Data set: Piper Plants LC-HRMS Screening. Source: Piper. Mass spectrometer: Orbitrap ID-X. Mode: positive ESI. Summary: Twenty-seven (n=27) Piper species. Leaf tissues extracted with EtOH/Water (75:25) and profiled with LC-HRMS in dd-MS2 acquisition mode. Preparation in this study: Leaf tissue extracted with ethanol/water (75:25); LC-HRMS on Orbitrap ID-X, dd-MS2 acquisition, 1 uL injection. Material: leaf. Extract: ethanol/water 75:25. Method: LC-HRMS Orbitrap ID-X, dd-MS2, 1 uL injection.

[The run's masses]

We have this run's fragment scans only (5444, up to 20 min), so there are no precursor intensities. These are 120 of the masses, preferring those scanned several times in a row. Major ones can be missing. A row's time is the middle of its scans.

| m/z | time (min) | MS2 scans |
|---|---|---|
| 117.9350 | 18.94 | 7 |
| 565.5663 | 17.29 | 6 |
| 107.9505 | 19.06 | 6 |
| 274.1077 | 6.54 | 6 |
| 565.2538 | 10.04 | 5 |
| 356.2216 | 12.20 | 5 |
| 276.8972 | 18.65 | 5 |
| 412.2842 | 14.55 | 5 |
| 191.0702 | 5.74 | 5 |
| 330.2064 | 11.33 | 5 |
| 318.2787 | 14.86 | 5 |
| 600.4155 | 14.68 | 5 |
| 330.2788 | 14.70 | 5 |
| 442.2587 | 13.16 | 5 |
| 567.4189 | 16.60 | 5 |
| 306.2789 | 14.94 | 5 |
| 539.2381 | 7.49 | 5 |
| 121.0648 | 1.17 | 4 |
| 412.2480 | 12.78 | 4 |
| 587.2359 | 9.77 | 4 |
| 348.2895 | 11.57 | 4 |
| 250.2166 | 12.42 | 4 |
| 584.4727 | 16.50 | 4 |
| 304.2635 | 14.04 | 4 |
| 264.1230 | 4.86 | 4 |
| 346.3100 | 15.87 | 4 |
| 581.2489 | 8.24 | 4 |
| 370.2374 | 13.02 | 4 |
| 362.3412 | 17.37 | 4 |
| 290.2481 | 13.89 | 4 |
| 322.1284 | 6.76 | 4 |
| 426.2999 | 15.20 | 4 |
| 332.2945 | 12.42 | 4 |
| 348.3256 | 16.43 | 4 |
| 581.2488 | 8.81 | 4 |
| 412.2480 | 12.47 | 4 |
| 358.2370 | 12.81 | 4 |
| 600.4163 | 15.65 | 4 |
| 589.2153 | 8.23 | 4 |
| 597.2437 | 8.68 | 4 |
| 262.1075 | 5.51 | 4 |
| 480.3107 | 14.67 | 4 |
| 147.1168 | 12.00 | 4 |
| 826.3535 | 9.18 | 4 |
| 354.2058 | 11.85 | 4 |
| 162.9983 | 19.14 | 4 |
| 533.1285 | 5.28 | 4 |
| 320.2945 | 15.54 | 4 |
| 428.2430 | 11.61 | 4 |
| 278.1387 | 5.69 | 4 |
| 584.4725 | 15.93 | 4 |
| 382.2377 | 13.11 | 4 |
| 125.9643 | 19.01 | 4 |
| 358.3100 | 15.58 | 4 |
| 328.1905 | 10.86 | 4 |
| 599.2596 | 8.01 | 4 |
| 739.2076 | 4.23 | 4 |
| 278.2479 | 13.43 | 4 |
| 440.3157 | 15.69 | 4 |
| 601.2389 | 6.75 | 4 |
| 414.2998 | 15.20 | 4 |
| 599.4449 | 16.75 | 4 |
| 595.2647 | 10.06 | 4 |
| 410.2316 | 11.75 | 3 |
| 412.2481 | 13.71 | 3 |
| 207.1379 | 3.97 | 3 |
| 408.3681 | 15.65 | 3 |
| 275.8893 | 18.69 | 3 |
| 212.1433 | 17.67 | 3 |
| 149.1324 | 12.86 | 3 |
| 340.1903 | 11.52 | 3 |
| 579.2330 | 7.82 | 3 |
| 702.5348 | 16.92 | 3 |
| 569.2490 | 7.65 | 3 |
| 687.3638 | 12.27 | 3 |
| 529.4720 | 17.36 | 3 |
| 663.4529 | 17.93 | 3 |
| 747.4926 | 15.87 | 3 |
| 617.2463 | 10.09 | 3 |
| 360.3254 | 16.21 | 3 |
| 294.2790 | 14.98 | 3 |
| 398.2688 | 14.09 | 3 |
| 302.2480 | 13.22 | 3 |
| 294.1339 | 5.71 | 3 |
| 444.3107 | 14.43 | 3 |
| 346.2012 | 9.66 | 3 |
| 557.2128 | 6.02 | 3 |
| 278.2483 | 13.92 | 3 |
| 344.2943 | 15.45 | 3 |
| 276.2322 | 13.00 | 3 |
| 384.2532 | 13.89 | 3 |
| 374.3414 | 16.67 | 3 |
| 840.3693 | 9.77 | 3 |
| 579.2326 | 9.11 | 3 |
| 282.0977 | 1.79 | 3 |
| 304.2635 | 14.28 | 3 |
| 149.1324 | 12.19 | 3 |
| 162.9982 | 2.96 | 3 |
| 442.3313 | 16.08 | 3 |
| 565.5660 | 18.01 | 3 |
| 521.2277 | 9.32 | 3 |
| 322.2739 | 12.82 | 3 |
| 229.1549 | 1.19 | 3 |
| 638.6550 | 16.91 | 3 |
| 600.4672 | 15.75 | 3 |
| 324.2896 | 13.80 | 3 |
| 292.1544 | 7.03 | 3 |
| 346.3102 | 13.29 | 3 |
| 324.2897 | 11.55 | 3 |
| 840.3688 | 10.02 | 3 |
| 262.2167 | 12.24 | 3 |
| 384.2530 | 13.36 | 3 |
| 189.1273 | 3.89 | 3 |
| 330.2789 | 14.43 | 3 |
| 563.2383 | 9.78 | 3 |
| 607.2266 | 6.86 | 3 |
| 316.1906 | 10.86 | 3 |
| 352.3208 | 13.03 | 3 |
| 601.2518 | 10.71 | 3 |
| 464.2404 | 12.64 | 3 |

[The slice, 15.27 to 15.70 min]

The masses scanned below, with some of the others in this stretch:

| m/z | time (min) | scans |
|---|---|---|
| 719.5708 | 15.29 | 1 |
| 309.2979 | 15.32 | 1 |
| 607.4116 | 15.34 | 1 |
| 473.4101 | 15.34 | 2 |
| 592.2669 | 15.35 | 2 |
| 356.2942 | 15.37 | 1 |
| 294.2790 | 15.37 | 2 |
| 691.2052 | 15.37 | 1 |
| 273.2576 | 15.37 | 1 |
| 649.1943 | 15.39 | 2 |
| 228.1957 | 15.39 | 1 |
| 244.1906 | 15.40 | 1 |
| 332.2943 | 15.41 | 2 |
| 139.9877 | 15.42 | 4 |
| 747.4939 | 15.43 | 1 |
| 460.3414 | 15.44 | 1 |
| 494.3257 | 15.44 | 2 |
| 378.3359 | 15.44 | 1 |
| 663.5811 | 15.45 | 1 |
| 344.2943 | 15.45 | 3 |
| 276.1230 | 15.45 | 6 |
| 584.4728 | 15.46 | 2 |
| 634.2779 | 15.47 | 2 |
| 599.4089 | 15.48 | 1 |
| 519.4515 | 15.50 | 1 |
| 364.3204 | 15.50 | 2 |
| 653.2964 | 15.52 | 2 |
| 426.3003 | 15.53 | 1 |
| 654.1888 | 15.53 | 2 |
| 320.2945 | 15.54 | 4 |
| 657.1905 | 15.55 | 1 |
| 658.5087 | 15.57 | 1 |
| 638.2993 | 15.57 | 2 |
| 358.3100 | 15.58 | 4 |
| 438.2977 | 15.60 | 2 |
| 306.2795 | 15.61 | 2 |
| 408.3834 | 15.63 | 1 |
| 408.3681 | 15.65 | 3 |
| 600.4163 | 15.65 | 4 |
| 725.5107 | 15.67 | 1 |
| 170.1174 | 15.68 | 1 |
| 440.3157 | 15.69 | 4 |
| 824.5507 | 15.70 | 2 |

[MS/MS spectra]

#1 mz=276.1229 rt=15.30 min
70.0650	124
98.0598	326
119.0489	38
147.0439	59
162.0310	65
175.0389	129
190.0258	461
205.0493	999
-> The ion is C15H18NO4+. (p = 1.00).
Peaks: m/z 70.0650 C4H8N+ | m/z 98.0598 C5H8NO+ loss of C10H10O3 | m/z 147.0439 C9H7O2+ loss of C6H11NO2 | m/z 175.0389 C10H7O3+ loss of C5H11NO | m/z 190.0258 C10H6O4+• | m/z 205.0493 C11H9O4+ loss of C4H9N

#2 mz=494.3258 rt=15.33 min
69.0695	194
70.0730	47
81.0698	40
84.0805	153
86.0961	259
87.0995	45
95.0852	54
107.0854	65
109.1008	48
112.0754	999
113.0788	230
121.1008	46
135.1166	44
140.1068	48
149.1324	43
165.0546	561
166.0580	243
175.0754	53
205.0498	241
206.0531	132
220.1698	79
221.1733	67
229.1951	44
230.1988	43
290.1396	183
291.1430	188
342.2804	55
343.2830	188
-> By mass alone: 112.0754 C6H10NO+, 107.0854 C8H11+, 95.0852 C7H11+, 86.0961 C5H12N+, 84.0805 C5H10N+, 69.0695 C5H9+. Commonly read as 86.0961 (leucine or isoleucine immonium), 84.0805 (lysine or pipecolate immonium), though other structures fit. No confident formula. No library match.

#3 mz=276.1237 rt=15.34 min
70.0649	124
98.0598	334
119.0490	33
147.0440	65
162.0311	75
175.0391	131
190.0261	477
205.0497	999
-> Ion C15H18NO4+, likely [M+H]+ of C15H17NO4; structure open. (p = 0.99).
Candidates for C15H17NO4 [M+H]+, with the chance of each: COc1cc2c(cc1C=CC(=O)N1CCCC1)OCO2 0.49 | COc1cc(C=CC(=O)N2CCCC2)cc2c1OCO2 0.05 | other 0.46
Peaks: m/z 70.0649 C4H8N+ | m/z 98.0598 C5H8NO+ loss of C10H10O3 | m/z 147.0440 C9H7O2+ loss of C6H11NO2 | m/z 175.0391 C10H7O3+ loss of C5H11NO | m/z 190.0261 C10H6O4+• | m/z 205.0497 C11H9O4+ loss of C4H9N

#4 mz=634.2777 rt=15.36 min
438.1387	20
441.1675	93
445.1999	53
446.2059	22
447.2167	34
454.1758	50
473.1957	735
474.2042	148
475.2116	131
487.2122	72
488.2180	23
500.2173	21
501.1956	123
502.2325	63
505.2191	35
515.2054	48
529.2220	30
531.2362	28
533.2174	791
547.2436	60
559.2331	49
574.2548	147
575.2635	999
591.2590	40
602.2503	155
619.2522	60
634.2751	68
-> Mass differences fit CH4O to 602.2503, C2H4O2 to 574.2548. No confident formula. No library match.

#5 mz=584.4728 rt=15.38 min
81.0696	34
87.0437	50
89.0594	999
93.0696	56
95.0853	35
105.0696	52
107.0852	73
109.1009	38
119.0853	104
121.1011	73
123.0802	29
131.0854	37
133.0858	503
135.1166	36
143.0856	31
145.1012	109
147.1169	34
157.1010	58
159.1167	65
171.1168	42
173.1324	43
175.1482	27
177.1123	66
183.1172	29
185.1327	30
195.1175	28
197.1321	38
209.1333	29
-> Ion C30H66NO9+, likely [M+NH4]+ of C30H62O9; structure open. (p = 0.89). Likely class: Organooxygen compounds. A better scan would help confirm this.
Candidates for C30H62O9 [M+NH4]+, with the chance of each: CCCCCCCCCCCCCCOCCOCCOCCOCCOCCOCCOCCOCCO 0.36 | other 0.64
Peaks: m/z 87.0437 C4H7O2+ | m/z 89.0594 C4H9O2+ | m/z 93.0696 C7H9+ | m/z 105.0696 C8H9+ | m/z 107.0852 C8H11+ | m/z 119.0853 C9H11+ | m/z 121.1011 C9H13+ | m/z 133.0858 C6H13O3+ | m/z 145.1012 C11H13+ | m/z 157.1010 C12H13+ | m/z 159.1167 C12H15+ | m/z 171.1168 C13H15+ | m/z 173.1324 C13H17+ | m/z 177.1123 C8H17O4+

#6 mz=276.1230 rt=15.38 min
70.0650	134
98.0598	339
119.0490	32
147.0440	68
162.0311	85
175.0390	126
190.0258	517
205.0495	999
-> The ion is C15H18NO4+. (p = 1.00).
Peaks: m/z 70.0650 C4H8N+ | m/z 98.0598 C5H8NO+ loss of C10H10O3 | m/z 147.0440 C9H7O2+ loss of C6H11NO2 | m/z 175.0390 C10H7O3+ loss of C5H11NO | m/z 190.0258 C10H6O4+• | m/z 205.0495 C11H9O4+ loss of C4H9N

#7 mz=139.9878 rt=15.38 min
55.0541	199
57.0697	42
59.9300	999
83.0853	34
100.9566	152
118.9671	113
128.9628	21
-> Reads as inorganic or metal-containing ion. A better scan would help confirm this. (p = 0.78)

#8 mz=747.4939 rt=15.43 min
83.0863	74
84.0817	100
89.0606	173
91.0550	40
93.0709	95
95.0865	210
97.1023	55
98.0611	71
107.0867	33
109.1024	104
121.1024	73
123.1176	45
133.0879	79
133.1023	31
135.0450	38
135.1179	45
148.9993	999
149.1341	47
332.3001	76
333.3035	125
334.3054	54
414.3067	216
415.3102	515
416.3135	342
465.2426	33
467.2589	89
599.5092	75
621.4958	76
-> The ion is C41H73NaO8P+. This ion alone may not settle the call. (p = 0.91).
Peaks: m/z 83.0863 C6H11+

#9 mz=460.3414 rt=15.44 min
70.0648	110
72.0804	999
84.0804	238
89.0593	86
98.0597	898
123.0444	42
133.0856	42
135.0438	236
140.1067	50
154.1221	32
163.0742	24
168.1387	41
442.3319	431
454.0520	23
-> The ion is C28H46NO4+. (p = 0.97). Likely class: Benzodioxoles.
Peaks: m/z 70.0648 C4H8N+ | m/z 72.0804 C4H10N+ | m/z 84.0804 C5H10N+ | m/z 98.0597 C5H8NO+ | m/z 123.0444 C7H7O2+ | m/z 135.0438 C8H7O2+ | m/z 140.1067 C8H14NO+ | m/z 168.1387 C10H18NO+ | m/z 442.3319 C28H44NO3+ loss of H2O

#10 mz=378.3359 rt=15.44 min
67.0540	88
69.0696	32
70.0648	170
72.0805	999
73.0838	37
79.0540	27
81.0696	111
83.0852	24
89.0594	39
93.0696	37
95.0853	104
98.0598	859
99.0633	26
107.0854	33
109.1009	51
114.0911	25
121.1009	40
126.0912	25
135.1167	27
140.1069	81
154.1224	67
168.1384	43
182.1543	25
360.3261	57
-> Ion C24H44NO2+, likely [M+H]+ of C24H43NO2; structure open. (p = 0.74).
Peaks: m/z 67.0540 C5H7+ | m/z 70.0648 C4H8N+ | m/z 72.0805 C4H10N+ | m/z 81.0696 C6H9+ | m/z 95.0853 C7H11+ | m/z 98.0598 C5H8NO+ | m/z 109.1009 C8H13+ | m/z 121.1009 C9H13+ | m/z 140.1069 C8H14NO+ | m/z 154.1224 C9H16NO+ | m/z 168.1384 C10H18NO+ | m/z 360.3261 C24H42NO+ loss of H2O

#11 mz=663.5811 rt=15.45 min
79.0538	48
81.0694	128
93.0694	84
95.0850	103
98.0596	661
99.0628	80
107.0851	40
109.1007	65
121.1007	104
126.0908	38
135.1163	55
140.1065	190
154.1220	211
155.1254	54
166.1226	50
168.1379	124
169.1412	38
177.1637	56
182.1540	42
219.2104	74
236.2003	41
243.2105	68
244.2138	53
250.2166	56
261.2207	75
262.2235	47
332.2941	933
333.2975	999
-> Ion formula probably C44H75N2O2+. This ion alone may not settle the call. (p = 0.72).
Peaks: m/z 79.0538 C6H7+ | m/z 81.0694 C6H9+ | m/z 93.0694 C7H9+ | m/z 95.0850 C7H11+ | m/z 98.0596 C5H8NO+ | m/z 109.1007 C8H13+ | m/z 121.1007 C9H13+ | m/z 135.1163 C10H15+ | m/z 140.1065 C8H14NO+ | m/z 154.1220 C9H16NO+ | m/z 166.1226 C10H16NO+ | m/z 168.1379 C10H18NO+ | m/z 177.1637 C13H21+ | m/z 182.1540 C11H20NO+ | m/z 219.2104 C16H27+ | m/z 236.2003 C15H26NO+ | m/z 243.2105 C18H27+ | m/z 250.2166 C16H28NO+ | m/z 261.2207 C18H29O+ | m/z 332.2941 C22H38NO+

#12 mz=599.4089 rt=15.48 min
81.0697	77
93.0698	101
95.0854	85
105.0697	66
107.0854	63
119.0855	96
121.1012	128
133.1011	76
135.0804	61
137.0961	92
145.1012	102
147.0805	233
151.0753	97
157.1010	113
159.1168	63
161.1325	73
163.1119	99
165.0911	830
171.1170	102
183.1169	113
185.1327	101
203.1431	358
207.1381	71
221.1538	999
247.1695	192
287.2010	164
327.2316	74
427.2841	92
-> Ion formula probably C40H55O4+. (p = 0.81).
Peaks: m/z 81.0697 C6H9+ | m/z 93.0698 C7H9+ | m/z 95.0854 C7H11+ | m/z 105.0697 C8H9+ | m/z 107.0854 C8H11+ | m/z 119.0855 C9H11+ | m/z 121.1012 C9H13+ | m/z 133.1011 C10H13+ | m/z 135.0804 C9H11O+ | m/z 137.0961 C9H13O+ | m/z 145.1012 C11H13+ | m/z 147.0805 C10H11O+ | m/z 151.0753 C9H11O2+ | m/z 157.1010 C12H13+ | m/z 159.1168 C12H15+ | m/z 161.1325 C12H17+ | m/z 163.1119 C11H15O+ | m/z 165.0911 C10H13O2+ | m/z 171.1170 C13H15+ | m/z 183.1169 C14H15+ | m/z 185.1327 C14H17+ | m/z 203.1431 C14H19O+ | m/z 207.1381 C13H19O2+ | m/z 221.1538 C14H21O2+ | m/z 247.1695 C16H23O2+ | m/z 287.2010 C19H27O2+ | m/z 327.2316 C22H31O2+ | m/z 427.2841 C27H39O4+ loss of C13H16

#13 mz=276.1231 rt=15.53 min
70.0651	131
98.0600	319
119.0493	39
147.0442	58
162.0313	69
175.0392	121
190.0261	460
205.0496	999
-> Ion C15H18NO4+, likely [M+H]+ of C15H17NO4; structure open. (p = 0.99).
Candidates for C15H17NO4 [M+H]+, with the chance of each: COc1cc2c(cc1C=CC(=O)N1CCCC1)OCO2 0.49 | COc1cc(C=CC(=O)N2CCCC2)cc2c1OCO2 0.05 | other 0.46
Peaks: m/z 70.0651 C4H8N+ | m/z 98.0600 C5H8NO+ loss of C10H10O3 | m/z 147.0442 C9H7O2+ loss of C6H11NO2 | m/z 175.0392 C10H7O3+ loss of C5H11NO | m/z 190.0261 C10H6O4+• | m/z 205.0496 C11H9O4+ loss of C4H9N

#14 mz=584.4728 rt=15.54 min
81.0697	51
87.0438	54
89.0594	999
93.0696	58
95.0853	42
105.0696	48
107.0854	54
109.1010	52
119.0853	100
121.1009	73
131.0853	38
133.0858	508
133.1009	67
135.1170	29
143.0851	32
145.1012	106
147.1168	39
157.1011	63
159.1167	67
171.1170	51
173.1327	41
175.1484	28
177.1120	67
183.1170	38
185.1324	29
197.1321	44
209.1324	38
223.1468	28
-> Ion C30H66NO9+, likely [M+NH4]+ of C30H62O9; structure open. (p = 0.92). Likely class: Organooxygen compounds. A better scan would help confirm this.
Candidates for C30H62O9 [M+NH4]+, with the chance of each: CCCCCCCCCCCCCCOCCOCCOCCOCCOCCOCCOCCOCCO 0.41 | other 0.59
Peaks: m/z 81.0697 C6H9+ | m/z 87.0438 C4H7O2+ | m/z 89.0594 C4H9O2+ | m/z 93.0696 C7H9+ | m/z 95.0853 C7H11+ | m/z 105.0696 C8H9+ | m/z 107.0854 C8H11+ | m/z 109.1010 C8H13+ | m/z 119.0853 C9H11+ | m/z 121.1009 C9H13+ | m/z 133.0858 C6H13O3+ | m/z 133.1009 C10H13+ | m/z 145.1012 C11H13+ | m/z 157.1011 C12H13+ | m/z 159.1167 C12H15+ | m/z 171.1170 C13H15+ | m/z 173.1327 C13H17+ | m/z 177.1120 C8H17O4+ | m/z 197.1321 C15H17+

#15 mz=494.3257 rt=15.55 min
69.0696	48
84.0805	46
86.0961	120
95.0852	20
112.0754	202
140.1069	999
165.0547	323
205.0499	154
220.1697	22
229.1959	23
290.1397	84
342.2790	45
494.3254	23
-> Candidate ion formulas, none certain: C31H44NO4+, score 0.67. Under C31H44NO4+: fragment formulas: 342.2790 C23H36NO+, 205.0499 C11H9O4+, 165.0547 C9H9O3+, 140.1069 C8H14NO+, 112.0754 C6H10NO+, 86.0961 C5H12N+, 84.0805 C5H10N+, 69.0696 C5H9+. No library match.

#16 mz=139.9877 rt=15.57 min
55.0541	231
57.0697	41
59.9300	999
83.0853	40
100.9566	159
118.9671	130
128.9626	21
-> Reads as inorganic or metal-containing ion. A better scan would help confirm this. (p = 0.76)

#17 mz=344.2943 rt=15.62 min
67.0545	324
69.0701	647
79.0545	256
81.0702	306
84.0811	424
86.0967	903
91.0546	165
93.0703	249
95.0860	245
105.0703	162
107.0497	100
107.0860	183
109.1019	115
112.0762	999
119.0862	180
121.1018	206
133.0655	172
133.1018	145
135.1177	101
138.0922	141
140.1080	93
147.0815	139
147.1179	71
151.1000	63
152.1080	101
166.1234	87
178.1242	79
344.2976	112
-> A weak lead: FA 18:4 amide of piperidine, C23H37NO, [M+H]+. (p = 0.56).
Peaks: m/z 67.0545 C5H7+ | m/z 69.0701 C5H9+ | m/z 79.0545 C6H7+ | m/z 81.0702 C6H9+ | m/z 84.0811 C5H10N+ | m/z 86.0967 C5H12N+ | m/z 91.0546 C7H7+ | m/z 93.0703 C7H9+ | m/z 95.0860 C7H11+ | m/z 105.0703 C8H9+ | m/z 107.0497 C7H7O+ | m/z 107.0860 C8H11+ | m/z 109.1019 C8H13+ | m/z 112.0762 C6H10NO+ | m/z 119.0862 C9H11+ | m/z 121.1018 C9H13+ | m/z 133.0655 C9H9O+ | m/z 133.1018 C10H13+ | m/z 344.2976 precursor

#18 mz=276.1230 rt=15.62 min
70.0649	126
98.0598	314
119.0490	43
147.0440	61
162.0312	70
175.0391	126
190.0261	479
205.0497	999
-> Ion C15H18NO4+, likely [M+H]+ of C15H17NO4; structure open. (p = 0.99).
Candidates for C15H17NO4 [M+H]+, with the chance of each: COc1cc2c(cc1C=CC(=O)N1CCCC1)OCO2 0.49 | COc1cc(C=CC(=O)N2CCCC2)cc2c1OCO2 0.05 | other 0.46
Peaks: m/z 70.0649 C4H8N+ | m/z 98.0598 C5H8NO+ loss of C10H10O3 | m/z 119.0490 C8H7O+ loss of C7H11NO3 | m/z 147.0440 C9H7O2+ loss of C6H11NO2 | m/z 175.0391 C10H7O3+ loss of C5H11NO | m/z 190.0261 C10H6O4+• | m/z 205.0497 C11H9O4+ loss of C4H9N

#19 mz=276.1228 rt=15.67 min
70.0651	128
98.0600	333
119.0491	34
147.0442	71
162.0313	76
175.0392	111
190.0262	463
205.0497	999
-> Ion C15H18NO4+, likely [M+H]+ of C15H17NO4; structure open. (p = 0.99).
Candidates for C15H17NO4 [M+H]+, with the chance of each: COc1cc2c(cc1C=CC(=O)N1CCCC1)OCO2 0.49 | COc1cc(C=CC(=O)N2CCCC2)cc2c1OCO2 0.05 | other 0.46
Peaks: m/z 70.0651 C4H8N+ | m/z 98.0600 C5H8NO+ loss of C10H10O3 | m/z 147.0442 C9H7O2+ loss of C6H11NO2 | m/z 175.0392 C10H7O3+ loss of C5H11NO | m/z 190.0262 C10H6O4+• | m/z 205.0497 C11H9O4+ loss of C4H9N

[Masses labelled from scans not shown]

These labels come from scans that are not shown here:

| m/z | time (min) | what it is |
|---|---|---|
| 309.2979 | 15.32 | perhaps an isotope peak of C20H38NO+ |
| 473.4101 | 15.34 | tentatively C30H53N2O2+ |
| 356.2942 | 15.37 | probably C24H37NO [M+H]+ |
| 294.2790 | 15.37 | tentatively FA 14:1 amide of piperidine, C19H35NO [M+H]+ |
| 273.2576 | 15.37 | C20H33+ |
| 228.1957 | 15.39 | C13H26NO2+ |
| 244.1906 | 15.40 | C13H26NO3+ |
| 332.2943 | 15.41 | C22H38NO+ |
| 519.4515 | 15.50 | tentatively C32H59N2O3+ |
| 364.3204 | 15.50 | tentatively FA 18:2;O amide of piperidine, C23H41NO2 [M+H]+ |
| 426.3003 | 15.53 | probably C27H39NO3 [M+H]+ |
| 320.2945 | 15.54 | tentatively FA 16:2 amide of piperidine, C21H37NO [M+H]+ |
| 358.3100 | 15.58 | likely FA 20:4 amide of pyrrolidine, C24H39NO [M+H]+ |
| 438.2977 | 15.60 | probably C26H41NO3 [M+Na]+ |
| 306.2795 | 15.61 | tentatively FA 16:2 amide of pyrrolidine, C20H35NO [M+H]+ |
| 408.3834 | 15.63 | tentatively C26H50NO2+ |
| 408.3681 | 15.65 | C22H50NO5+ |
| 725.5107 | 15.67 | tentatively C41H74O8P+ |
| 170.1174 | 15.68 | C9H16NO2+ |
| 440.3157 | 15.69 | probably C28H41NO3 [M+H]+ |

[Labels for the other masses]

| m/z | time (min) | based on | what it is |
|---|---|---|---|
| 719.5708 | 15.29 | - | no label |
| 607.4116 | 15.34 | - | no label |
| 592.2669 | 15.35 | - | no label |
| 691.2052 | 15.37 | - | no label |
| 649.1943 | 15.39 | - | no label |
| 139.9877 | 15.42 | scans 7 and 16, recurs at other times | probably an inorganic or metal-containing ion (perhaps background, or a peak's tail) |
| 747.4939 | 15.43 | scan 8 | probably C41H73NaO8P+ |
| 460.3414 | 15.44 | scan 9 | C28H46NO4+ |
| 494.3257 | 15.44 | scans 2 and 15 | no label |
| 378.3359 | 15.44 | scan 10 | probably C24H43NO2 [M+H]+ |
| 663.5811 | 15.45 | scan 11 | tentatively C44H75N2O2+ |
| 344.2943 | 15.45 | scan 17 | tentatively FA 18:4 amide of piperidine, C23H37NO [M+H]+ |
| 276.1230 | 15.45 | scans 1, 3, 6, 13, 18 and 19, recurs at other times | probably C15H17NO4 [M+H]+ (perhaps background, or a peak's tail) |
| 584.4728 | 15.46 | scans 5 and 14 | probably C30H62O9 [M+NH4]+ |
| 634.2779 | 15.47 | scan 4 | no label |
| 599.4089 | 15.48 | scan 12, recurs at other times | tentatively C40H55O4+ (perhaps background, or a peak's tail) |
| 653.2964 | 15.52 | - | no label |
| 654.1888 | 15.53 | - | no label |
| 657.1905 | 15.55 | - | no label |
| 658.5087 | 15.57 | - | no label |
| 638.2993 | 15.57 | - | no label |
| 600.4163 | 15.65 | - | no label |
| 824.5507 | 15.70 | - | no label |